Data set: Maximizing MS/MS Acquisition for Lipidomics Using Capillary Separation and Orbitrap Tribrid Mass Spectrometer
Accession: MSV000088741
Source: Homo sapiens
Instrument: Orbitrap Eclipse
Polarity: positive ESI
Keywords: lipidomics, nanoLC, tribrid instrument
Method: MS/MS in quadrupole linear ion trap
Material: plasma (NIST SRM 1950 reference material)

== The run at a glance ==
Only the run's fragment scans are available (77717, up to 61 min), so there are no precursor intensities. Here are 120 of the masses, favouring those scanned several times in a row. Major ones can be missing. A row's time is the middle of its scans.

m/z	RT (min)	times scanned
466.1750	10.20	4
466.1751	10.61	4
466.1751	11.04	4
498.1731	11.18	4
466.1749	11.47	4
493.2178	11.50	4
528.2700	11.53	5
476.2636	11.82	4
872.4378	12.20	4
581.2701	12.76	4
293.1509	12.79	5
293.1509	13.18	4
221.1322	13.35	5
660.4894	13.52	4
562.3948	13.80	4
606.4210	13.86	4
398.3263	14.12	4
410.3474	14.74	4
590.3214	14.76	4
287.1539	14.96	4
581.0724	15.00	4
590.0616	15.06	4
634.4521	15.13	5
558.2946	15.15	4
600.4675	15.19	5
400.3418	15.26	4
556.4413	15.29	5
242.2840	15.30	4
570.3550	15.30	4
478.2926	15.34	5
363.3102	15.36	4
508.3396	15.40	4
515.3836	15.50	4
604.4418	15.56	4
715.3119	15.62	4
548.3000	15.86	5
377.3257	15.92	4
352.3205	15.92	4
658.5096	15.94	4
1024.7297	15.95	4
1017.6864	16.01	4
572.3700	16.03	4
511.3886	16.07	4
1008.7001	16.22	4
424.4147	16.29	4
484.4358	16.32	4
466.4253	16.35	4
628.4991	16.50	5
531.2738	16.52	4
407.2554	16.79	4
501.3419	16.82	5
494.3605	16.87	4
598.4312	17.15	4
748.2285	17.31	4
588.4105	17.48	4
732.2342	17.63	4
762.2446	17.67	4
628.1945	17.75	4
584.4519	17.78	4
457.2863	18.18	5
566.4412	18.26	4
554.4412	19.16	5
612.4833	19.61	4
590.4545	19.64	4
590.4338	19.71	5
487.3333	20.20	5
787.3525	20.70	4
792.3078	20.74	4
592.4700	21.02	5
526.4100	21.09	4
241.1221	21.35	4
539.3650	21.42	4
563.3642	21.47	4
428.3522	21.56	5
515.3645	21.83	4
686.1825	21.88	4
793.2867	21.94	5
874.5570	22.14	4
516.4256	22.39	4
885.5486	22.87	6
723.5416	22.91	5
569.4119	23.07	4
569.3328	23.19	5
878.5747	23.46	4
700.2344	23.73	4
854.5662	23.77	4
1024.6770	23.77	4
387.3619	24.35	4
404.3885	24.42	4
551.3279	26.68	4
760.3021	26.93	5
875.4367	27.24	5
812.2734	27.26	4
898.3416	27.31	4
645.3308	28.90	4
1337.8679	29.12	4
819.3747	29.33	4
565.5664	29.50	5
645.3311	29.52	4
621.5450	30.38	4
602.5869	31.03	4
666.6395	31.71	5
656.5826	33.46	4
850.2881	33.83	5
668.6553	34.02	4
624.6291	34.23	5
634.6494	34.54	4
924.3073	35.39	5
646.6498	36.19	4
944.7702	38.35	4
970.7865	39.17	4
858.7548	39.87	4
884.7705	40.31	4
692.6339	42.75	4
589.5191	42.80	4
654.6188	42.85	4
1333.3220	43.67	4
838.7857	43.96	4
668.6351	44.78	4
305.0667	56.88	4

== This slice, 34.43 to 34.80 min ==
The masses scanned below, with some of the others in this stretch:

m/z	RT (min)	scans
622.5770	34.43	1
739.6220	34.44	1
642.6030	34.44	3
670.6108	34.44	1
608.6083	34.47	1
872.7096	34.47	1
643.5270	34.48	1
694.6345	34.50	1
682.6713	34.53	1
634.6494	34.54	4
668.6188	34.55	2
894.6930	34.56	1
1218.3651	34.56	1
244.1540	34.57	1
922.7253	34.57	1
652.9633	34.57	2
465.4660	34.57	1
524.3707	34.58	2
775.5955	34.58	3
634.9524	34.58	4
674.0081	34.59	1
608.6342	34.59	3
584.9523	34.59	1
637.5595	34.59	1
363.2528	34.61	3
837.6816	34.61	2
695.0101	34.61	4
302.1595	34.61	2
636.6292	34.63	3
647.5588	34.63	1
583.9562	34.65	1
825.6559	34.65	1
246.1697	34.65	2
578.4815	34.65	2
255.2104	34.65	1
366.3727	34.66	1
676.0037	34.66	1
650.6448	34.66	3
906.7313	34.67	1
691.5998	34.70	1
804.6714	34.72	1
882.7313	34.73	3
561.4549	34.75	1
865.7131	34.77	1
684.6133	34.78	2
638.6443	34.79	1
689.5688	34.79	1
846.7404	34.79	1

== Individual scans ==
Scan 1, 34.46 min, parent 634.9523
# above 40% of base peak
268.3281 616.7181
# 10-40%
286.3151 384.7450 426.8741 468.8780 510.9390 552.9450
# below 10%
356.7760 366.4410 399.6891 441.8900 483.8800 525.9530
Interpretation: Reads as inorganic or metal-containing ion.

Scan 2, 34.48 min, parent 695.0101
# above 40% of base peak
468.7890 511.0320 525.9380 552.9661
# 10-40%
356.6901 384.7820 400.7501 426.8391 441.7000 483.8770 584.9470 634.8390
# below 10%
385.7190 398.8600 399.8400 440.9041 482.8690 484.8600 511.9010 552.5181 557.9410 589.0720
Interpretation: Reads as inorganic or metal-containing ion.

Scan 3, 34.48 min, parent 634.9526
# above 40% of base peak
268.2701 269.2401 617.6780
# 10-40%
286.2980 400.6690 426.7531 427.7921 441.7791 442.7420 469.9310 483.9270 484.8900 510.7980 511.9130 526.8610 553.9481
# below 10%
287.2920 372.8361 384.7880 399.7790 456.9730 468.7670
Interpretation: Reads as inorganic or metal-containing ion.

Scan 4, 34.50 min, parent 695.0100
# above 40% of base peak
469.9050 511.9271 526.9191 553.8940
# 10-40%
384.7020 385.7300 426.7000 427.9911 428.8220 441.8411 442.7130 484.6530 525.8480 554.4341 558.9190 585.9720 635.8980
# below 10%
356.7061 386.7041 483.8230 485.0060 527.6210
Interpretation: Reads as inorganic or metal-containing ion.

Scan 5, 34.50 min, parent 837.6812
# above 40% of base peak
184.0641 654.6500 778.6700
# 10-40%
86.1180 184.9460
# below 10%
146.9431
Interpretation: Likely the lipid SM 42:1;O2 (C47H95N2O6P, [M+Na]+). This ion alone may not settle the call.
Peaks:
654.6500 C43H85NNaO+
778.6700 C47H91N2O4P+•

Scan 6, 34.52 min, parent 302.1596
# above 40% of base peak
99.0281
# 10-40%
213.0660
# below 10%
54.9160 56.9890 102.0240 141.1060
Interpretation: The ion is C14H24NO6+. A better scan would help confirm this.

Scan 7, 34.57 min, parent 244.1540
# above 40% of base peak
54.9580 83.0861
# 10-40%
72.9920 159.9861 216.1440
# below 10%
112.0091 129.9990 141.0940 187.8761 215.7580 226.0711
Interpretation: Ion formula probably C12H22NO4+.
Peaks:
72.9920 C2HO3+
83.0861 C6H11+

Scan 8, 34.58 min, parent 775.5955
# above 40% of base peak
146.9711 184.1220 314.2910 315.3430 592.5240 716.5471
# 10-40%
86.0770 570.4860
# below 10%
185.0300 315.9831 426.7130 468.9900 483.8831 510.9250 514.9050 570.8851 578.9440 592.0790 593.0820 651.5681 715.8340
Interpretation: Ion formula probably C42H84N2O8P+.

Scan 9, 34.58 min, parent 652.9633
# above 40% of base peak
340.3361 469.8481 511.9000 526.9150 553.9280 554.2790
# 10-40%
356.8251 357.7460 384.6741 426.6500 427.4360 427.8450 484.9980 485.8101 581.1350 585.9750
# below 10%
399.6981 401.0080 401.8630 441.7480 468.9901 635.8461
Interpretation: Reads as inorganic or metal-containing ion.

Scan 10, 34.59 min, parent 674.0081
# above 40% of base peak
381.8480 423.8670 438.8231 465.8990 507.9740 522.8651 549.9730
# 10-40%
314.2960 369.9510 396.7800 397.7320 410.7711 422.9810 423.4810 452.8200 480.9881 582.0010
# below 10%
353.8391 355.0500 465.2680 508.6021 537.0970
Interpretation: Reads as inorganic or metal-containing ion.

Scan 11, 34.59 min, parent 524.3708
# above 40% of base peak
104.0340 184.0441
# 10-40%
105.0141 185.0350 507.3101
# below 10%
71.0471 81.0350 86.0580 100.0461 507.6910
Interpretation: Ion formula probably C26H55NO7P+.

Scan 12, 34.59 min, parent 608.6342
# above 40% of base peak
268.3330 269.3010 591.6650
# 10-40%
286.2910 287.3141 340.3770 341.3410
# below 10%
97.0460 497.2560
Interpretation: Ion formula probably C40H82NO2+. Some main peaks are unassigned, so the spectrum may be mixed.

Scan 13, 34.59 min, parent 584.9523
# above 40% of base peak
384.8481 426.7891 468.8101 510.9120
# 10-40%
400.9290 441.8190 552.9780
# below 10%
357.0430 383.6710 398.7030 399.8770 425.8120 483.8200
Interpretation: Reads as inorganic or metal-containing ion.

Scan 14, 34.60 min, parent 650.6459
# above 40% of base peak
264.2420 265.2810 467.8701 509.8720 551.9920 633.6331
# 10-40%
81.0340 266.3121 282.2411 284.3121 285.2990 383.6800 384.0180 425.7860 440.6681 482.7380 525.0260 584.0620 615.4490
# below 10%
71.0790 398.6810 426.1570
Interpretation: Ion formula probably C42H84NO3+. A better scan would help confirm this. Some main peaks are unassigned, so the spectrum may be mixed.

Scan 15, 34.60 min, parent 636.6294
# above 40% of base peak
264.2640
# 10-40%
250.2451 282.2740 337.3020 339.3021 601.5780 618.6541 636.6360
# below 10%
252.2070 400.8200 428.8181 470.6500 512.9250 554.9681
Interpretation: Ion formula probably C41H82NO3+. Some main peaks are unassigned, so the spectrum may be mixed.

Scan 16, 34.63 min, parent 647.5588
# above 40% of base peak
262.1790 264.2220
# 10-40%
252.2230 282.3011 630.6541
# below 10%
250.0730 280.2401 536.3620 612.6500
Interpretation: Ion formula probably C39H76NaO5+. This ion alone may not settle the call. Some main peaks are unassigned, so the spectrum may be mixed.

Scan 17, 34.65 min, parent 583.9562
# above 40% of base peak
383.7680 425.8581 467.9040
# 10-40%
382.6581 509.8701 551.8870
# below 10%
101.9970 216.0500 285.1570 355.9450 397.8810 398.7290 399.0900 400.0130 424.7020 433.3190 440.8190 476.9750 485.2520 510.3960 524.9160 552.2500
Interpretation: Reads as inorganic or metal-containing ion.

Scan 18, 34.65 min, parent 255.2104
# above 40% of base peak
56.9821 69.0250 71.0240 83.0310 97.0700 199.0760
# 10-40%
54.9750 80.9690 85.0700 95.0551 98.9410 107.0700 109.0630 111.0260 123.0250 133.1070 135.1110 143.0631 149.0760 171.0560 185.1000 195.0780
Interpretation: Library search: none. Formula: undetermined.

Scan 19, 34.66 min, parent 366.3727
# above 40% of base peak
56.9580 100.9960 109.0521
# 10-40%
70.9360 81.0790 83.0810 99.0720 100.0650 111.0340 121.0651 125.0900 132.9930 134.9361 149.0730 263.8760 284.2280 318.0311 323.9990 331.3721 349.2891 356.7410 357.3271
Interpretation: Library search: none. Formula: undetermined.

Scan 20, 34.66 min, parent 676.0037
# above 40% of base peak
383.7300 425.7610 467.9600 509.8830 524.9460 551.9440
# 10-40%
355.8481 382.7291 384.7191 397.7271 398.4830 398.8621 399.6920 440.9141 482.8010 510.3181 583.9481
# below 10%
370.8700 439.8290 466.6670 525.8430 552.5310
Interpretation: Reads as inorganic or metal-containing ion.

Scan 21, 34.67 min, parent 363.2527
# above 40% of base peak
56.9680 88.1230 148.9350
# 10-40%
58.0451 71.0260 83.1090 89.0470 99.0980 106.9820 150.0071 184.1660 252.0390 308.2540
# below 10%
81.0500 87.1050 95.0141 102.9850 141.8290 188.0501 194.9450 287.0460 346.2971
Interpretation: Ion formula probably C22H35O4+. Some main peaks are unassigned, so the spectrum may be mixed.

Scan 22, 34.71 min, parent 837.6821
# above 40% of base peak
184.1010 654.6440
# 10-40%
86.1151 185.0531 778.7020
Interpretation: Likely the lipid SM 42:1;O2 (C47H95N2O6P, [M+Na]+). This ion alone may not settle the call.

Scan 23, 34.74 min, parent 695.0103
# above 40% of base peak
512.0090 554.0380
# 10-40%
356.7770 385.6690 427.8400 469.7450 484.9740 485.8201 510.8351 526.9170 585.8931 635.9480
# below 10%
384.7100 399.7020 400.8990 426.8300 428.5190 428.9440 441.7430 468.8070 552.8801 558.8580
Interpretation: Reads as inorganic or metal-containing ion.

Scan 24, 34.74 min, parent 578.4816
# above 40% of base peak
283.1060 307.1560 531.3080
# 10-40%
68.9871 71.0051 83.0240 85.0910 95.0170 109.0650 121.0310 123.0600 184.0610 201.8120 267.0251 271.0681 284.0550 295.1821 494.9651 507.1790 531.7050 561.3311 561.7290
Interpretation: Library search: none. Formula: undetermined.

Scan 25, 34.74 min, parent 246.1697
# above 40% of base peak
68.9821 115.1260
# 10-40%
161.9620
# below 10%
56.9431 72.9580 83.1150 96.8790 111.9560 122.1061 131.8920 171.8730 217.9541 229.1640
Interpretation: Ion formula probably C12H24NO4+. A better scan would help confirm this. Some main peaks are unassigned, so the spectrum may be mixed.

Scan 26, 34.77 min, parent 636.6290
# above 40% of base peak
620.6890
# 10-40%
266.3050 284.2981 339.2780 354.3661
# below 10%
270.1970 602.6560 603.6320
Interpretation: Ion formula probably C41H82NO3+. A better scan would help confirm this. Some main peaks are unassigned, so the spectrum may be mixed.

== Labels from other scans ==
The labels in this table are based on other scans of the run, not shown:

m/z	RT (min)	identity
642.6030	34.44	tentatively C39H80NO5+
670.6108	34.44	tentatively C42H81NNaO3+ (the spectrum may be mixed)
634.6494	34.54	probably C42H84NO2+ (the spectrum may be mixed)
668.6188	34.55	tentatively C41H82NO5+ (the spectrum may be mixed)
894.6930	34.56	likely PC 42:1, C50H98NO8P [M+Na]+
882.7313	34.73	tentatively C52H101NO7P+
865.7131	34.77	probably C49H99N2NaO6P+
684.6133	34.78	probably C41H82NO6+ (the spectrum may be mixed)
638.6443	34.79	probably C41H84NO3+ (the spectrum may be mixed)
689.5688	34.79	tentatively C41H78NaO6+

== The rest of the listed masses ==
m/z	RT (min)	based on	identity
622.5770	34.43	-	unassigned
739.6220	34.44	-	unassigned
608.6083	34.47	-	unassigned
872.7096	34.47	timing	probably [M+H]+ of the molecule that gives 894.6930 (likely PC 42:1)
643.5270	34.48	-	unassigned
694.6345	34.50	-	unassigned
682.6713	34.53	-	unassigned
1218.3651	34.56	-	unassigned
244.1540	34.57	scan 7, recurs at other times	tentatively C12H22NO4+ (perhaps background, or a peak's tail)
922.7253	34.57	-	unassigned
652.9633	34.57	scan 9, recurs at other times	probably an inorganic or metal-containing ion (perhaps background, or a peak's tail)
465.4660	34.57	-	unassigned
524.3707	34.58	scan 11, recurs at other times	tentatively C26H55NO7P+ (perhaps background, or a peak's tail)
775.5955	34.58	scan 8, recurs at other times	tentatively C42H84N2O8P+ (perhaps background, or a peak's tail)
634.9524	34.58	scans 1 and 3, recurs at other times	probably an inorganic or metal-containing ion (perhaps background, or a peak's tail)
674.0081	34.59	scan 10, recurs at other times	probably an inorganic or metal-containing ion (perhaps background, or a peak's tail)
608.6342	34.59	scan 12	tentatively C40H82NO2+ (the spectrum may be mixed)
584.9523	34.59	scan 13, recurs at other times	probably an inorganic or metal-containing ion (perhaps background, or a peak's tail)
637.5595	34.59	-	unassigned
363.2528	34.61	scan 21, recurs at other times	tentatively C22H35O4+ (the spectrum may be mixed) (perhaps background, or a peak's tail)
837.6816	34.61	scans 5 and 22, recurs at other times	likely SM 42:1;O2, C47H95N2O6P [M+Na]+ (perhaps background, or a peak's tail)
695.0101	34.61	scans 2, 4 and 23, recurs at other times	probably an inorganic or metal-containing ion (perhaps background, or a peak's tail)
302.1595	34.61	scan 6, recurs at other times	probably C14H24NO6+ (perhaps background, or a peak's tail)
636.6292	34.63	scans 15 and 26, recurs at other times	tentatively C41H82NO3+ (the spectrum may be mixed) (perhaps background, or a peak's tail)
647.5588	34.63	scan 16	tentatively C39H76NaO5+ (the spectrum may be mixed)
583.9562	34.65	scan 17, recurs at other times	probably an inorganic or metal-containing ion (perhaps background, or a peak's tail)
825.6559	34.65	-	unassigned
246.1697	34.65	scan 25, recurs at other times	tentatively C12H24NO4+ (the spectrum may be mixed) (perhaps background, or a peak's tail)
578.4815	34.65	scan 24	unassigned
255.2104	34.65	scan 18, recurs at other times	unassigned (perhaps background, or a peak's tail)
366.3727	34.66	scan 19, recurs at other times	unassigned (perhaps background, or a peak's tail)
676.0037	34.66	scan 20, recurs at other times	probably an inorganic or metal-containing ion (perhaps background, or a peak's tail)
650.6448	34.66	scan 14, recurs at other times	tentatively C42H84NO3+ (the spectrum may be mixed) (perhaps background, or a peak's tail)
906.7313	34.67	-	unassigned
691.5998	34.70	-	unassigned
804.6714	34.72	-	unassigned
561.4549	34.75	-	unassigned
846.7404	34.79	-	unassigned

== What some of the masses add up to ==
- At 34.56 min, 2 masses probably come from one molecule, likely PC 42:1 (C50H98NO8P): 894.6930 [M+Na]+ and 872.7096 [M+H]+.